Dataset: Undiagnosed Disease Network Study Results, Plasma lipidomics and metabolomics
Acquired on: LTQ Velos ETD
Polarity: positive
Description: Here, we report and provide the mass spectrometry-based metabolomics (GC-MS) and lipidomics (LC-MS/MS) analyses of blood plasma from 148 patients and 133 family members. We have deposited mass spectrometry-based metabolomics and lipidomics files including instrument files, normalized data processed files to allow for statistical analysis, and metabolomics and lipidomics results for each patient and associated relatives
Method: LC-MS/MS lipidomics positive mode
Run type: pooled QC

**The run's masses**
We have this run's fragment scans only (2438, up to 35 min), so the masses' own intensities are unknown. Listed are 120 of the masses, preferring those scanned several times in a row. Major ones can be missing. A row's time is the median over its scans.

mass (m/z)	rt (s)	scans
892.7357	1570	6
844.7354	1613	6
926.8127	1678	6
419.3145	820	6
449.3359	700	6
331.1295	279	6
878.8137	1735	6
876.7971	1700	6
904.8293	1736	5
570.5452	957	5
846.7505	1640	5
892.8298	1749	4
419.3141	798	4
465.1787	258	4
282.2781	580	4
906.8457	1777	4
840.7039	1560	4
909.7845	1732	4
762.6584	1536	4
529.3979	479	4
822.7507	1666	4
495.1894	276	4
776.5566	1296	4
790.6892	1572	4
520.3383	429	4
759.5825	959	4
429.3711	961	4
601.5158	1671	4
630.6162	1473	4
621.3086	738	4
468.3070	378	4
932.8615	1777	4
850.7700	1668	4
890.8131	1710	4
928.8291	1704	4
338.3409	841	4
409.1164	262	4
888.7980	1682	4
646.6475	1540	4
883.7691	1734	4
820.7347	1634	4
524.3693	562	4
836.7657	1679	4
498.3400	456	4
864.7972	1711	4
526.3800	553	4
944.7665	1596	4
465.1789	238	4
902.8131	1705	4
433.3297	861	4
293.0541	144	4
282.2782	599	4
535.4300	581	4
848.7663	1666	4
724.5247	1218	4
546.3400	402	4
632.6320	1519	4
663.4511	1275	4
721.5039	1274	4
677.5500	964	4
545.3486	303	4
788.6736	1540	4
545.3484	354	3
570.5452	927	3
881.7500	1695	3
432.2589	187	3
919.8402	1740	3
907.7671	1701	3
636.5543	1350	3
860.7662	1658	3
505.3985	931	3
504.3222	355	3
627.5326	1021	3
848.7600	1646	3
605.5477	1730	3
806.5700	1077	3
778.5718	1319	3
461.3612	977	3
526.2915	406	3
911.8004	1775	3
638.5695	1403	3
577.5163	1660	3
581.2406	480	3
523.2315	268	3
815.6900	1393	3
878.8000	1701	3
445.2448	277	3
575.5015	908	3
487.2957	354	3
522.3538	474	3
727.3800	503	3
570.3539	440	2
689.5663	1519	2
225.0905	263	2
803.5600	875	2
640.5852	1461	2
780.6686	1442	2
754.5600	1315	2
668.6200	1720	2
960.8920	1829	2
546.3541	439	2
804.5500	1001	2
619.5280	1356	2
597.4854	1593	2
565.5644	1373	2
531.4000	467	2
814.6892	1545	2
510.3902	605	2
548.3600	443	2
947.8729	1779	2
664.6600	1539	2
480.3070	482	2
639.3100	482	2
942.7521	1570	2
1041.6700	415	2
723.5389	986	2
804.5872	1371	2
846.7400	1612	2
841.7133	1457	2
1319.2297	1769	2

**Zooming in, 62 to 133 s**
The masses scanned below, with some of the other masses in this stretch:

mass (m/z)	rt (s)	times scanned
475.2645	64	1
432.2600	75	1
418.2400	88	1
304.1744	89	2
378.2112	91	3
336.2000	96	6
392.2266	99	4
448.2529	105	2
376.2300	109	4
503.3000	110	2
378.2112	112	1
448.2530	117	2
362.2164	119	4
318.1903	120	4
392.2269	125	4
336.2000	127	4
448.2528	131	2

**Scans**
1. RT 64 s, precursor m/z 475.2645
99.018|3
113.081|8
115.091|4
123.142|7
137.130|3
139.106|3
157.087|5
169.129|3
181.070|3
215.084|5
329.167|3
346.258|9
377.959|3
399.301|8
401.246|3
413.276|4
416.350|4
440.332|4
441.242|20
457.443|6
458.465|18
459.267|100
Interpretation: Tentative composition C25H40NaO7+. Some main peaks are unassigned, so the spectrum may be mixed.

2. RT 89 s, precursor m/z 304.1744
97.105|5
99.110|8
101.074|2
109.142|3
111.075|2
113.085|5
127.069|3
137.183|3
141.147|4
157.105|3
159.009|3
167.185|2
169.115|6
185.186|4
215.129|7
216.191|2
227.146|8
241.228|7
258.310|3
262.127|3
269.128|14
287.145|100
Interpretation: Tentative composition C14H26NO6+. This scan alone may not settle the call.

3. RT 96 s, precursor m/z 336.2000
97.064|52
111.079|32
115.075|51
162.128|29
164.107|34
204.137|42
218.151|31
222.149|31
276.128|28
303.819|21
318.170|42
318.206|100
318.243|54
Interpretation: Tentative composition C15H30NO7+. This ion alone may not settle the call.

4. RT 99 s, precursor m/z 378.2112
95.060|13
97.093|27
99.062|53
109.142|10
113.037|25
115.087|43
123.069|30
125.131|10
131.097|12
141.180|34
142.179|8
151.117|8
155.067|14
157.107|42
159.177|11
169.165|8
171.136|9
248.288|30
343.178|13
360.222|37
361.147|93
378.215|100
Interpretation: By mass alone: 115.087 C5H11N2O+, 95.060 C5H7N2+. No confident formula. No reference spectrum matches.

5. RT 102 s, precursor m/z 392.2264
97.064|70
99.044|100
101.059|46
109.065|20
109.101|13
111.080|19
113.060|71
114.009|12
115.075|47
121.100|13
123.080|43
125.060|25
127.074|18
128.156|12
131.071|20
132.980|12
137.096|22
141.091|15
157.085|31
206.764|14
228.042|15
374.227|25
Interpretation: Peaks explained: 115.075 C6H11O2+, 113.060 C6H9O2+, 99.044 C5H7O2+, 97.064 C6H9O+. Tentative composition C18H34NO8+. Estimated probability 0.64.

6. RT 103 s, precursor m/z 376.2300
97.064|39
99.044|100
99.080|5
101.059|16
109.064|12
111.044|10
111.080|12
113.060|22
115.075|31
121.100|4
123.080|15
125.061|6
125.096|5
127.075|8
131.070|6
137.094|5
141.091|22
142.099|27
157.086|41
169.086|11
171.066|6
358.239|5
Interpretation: Tentative formulas, best first: C16H35NNaO7+, score 0.70. The first would be C16H35NO7 as [M+Na]+. Assuming C16H35NNaO7+: fragments: 157.086 C8H13O3+, 115.075 C6H11O2+, 99.044 C5H7O2+, 97.064 C6H9O+. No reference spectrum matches.

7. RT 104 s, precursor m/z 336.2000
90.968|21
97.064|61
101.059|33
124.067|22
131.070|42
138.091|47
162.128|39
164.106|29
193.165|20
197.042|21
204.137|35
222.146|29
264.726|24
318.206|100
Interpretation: Tentative composition C15H30NO7+. This ion alone may not settle the call.

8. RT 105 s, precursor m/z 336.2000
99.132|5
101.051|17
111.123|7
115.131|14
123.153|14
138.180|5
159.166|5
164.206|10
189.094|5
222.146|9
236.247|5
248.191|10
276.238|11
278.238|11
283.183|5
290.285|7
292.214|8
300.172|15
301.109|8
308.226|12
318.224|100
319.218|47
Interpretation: Tentative composition C15H30NO7+. This ion alone may not settle the call.

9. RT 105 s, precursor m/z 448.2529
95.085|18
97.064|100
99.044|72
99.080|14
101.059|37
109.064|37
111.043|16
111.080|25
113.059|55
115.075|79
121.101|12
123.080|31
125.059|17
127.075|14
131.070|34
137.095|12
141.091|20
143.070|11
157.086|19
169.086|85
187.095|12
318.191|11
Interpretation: Assigned product ions: 169.086 C9H13O3+, 115.075 C6H11O2+, 113.059 C6H9O2+, 109.064 C7H9O+, 99.044 C5H7O2+, 97.064 C6H9O+. Tentative composition C21H38NO9+. Estimated probability 0.59.

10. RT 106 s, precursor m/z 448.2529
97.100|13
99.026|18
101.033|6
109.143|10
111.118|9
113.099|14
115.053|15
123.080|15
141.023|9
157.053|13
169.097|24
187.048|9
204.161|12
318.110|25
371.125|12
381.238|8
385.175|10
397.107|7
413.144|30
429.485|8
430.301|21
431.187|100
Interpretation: By mass alone: 169.097 C8H13N2O2+, 123.080 C8H11O+, 115.053 C9H7+. No confident formula. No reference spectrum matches.

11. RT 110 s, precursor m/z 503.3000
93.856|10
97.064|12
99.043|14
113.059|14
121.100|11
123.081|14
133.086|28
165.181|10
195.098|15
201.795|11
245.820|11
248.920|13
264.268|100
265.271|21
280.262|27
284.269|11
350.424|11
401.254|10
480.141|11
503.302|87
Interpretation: By mass alone: 133.086 C6H13O3+, 123.081 C8H11O+, 113.059 C6H9O2+, 99.043 C5H7O2+. Commonly read as 133.086 (polyethylene glycol unit), though other structures fit. No confident formula. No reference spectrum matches.

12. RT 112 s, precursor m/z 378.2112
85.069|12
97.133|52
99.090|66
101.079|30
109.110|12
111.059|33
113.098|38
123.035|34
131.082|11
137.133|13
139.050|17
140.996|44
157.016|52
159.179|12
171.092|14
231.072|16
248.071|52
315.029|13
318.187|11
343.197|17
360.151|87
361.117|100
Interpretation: By mass alone: 171.092 C11H11N2+, 139.050 C6H7N2O2+. No confident formula. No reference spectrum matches.

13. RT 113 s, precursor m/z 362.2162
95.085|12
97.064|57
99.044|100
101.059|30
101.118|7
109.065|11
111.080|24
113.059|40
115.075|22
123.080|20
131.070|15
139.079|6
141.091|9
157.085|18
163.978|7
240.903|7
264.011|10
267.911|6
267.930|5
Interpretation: Fragment formulas: 113.059 C6H9O2+, 99.044 C5H7O2+, 97.064 C6H9O+. Likely formula C17H28O7 ([M+NH4]+, ion C17H32NO7+). Estimated probability 0.79.

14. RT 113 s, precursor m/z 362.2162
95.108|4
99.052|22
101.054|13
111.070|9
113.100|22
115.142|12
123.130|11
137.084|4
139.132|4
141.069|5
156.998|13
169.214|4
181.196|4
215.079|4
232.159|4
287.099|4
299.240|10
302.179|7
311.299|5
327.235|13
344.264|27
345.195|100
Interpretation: The ion is C17H32NO7+. This scan alone may not settle the call.

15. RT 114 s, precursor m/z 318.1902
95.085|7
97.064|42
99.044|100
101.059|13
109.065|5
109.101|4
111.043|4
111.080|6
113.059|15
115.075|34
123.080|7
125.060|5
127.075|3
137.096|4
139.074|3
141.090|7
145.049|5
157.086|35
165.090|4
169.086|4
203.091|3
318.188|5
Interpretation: Assigned ions: 157.086 C8H13O3+, 99.044 C5H7O2+, 97.064 C6H9O+. Likely formula C15H24O6 ([M+NH4]+, ion C15H28NO6+). Estimated probability 0.88.
Ranked candidates for C15H24O6 [M+NH4]+:
CC=COC1C(C2COC(C)(C)O2)OC2OC(C)(C)OC21, p=0.11
something else, p=0.89

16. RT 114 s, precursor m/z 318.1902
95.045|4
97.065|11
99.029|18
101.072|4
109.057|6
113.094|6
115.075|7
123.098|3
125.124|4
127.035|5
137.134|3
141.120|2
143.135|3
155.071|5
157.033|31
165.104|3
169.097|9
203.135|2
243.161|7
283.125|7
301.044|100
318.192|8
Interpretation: The ion is C15H28NO6+. This scan alone may not settle the call. Some main peaks are unassigned, so the spectrum may be mixed.

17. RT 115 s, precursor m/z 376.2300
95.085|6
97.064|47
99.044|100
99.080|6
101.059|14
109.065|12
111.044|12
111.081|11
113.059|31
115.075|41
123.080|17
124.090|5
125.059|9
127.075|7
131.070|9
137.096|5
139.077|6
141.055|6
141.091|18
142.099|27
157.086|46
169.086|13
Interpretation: Tentative formulas, best first: C16H35NNaO7+, score 0.75. The first would be C16H35NO7 as [M+Na]+. Assuming C16H35NNaO7+: fragment formulas: 99.044 C5H7O2+, 97.064 C6H9O+. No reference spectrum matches.

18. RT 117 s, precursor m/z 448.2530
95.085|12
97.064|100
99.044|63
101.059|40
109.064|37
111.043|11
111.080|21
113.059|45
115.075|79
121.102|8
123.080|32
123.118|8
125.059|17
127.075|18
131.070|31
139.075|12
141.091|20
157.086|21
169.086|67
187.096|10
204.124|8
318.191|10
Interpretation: Fragments: 115.075 C6H11O2+, 97.064 C6H9O+. Tentative composition C21H38NO9+. Estimated probability 0.59.

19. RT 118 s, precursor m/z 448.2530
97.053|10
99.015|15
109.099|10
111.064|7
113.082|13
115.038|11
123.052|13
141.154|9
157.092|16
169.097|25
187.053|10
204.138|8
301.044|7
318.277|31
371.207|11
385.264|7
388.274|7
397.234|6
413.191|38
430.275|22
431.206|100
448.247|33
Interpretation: By mass alone: 169.097 C8H13N2O2+, 113.082 C4H9N4+. No confident formula. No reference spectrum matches.

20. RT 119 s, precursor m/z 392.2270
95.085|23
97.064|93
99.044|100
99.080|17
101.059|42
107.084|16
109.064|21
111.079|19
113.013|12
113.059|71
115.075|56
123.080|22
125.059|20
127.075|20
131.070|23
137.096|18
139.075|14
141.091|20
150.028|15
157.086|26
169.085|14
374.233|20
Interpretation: Fragment formulas: 99.044 C5H7O2+, 97.064 C6H9O+. Tentative composition C18H34NO8+. Estimated probability 0.64.

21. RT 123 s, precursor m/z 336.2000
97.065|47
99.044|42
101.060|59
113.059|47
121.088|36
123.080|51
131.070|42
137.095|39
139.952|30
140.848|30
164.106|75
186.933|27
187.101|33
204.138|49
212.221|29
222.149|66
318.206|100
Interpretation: The ion is C15H30NO7+. This ion alone may not settle the call. Estimated probability 0.91.

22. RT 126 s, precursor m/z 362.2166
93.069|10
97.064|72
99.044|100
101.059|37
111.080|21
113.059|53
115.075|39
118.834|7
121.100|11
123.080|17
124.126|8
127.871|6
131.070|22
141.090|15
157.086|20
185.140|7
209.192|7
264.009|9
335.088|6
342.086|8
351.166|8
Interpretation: Fragment formulas: 99.044 C5H7O2+, 97.064 C6H9O+. Likely formula C17H28O7 ([M+NH4]+, ion C17H32NO7+). Estimated probability 0.78.

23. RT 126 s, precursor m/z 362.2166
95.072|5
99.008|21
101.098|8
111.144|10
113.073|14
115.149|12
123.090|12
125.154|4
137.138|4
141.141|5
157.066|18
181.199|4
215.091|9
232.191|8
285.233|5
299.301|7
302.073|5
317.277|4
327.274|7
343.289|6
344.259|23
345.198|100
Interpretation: The ion is C17H32NO7+. This scan alone may not settle the call. Some main peaks are unassigned, so the spectrum may be mixed.

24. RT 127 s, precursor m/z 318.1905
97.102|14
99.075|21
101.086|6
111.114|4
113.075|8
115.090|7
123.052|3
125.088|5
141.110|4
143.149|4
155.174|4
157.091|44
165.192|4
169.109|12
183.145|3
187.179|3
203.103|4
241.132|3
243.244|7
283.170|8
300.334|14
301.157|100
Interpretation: The ion is C15H28NO6+. This scan alone may not settle the call. Some main peaks are unassigned, so the spectrum may be mixed.

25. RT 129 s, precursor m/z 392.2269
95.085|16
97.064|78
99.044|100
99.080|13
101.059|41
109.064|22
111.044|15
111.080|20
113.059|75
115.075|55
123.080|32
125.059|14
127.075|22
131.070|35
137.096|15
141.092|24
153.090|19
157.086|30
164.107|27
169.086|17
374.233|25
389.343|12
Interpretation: Fragments: 131.070 C6H11O3+, 115.075 C6H11O2+, 113.059 C6H9O2+, 101.059 C5H9O2+, 99.044 C5H7O2+, 97.064 C6H9O+. Tentative composition C18H34NO8+. Estimated probability 0.64.

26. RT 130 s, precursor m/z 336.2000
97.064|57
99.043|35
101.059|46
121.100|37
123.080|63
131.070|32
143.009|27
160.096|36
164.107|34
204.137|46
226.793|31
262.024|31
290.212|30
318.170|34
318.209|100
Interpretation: Tentative composition C15H30NO7+. This ion alone may not settle the call. Estimated probability 0.80.

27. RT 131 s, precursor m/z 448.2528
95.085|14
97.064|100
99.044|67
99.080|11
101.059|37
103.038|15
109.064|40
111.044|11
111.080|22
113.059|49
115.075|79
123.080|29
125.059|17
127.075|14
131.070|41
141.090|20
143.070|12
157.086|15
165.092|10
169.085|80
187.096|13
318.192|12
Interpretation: Assigned ions: 169.085 C9H13O3+, 97.064 C6H9O+. Tentative composition C21H38NO9+. Estimated probability 0.59.

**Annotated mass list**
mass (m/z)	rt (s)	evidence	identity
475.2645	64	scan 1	tentatively C25H40NaO7+ (the spectrum may be mixed)
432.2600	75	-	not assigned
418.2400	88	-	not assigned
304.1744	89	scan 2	tentatively C14H26NO6+
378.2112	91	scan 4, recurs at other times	not assigned (perhaps background, or a peak's tail)
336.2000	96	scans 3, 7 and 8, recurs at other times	tentatively C15H30NO7+ (perhaps background, or a peak's tail)
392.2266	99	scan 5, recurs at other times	tentatively C18H34NO8+ (perhaps background, or a peak's tail)
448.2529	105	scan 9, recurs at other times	tentatively C21H38NO9+ (perhaps background, or a peak's tail)
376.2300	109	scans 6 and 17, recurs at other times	not assigned (perhaps background, or a peak's tail)
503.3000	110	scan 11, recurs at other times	not assigned (perhaps background, or a peak's tail)
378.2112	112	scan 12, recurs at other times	not assigned (perhaps background, or a peak's tail)
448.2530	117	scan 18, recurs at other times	tentatively C21H38NO9+ (perhaps background, or a peak's tail)
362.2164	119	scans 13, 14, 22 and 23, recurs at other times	probably C17H28O7 [M+NH4]+ (perhaps background, or a peak's tail)
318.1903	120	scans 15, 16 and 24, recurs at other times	probably C15H24O6 [M+NH4]+ (perhaps background, or a peak's tail)
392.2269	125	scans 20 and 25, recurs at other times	tentatively C18H34NO8+ (perhaps background, or a peak's tail)
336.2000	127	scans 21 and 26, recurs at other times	probably C15H30NO7+ (perhaps background, or a peak's tail)
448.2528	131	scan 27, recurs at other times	tentatively C21H38NO9+ (perhaps background, or a peak's tail)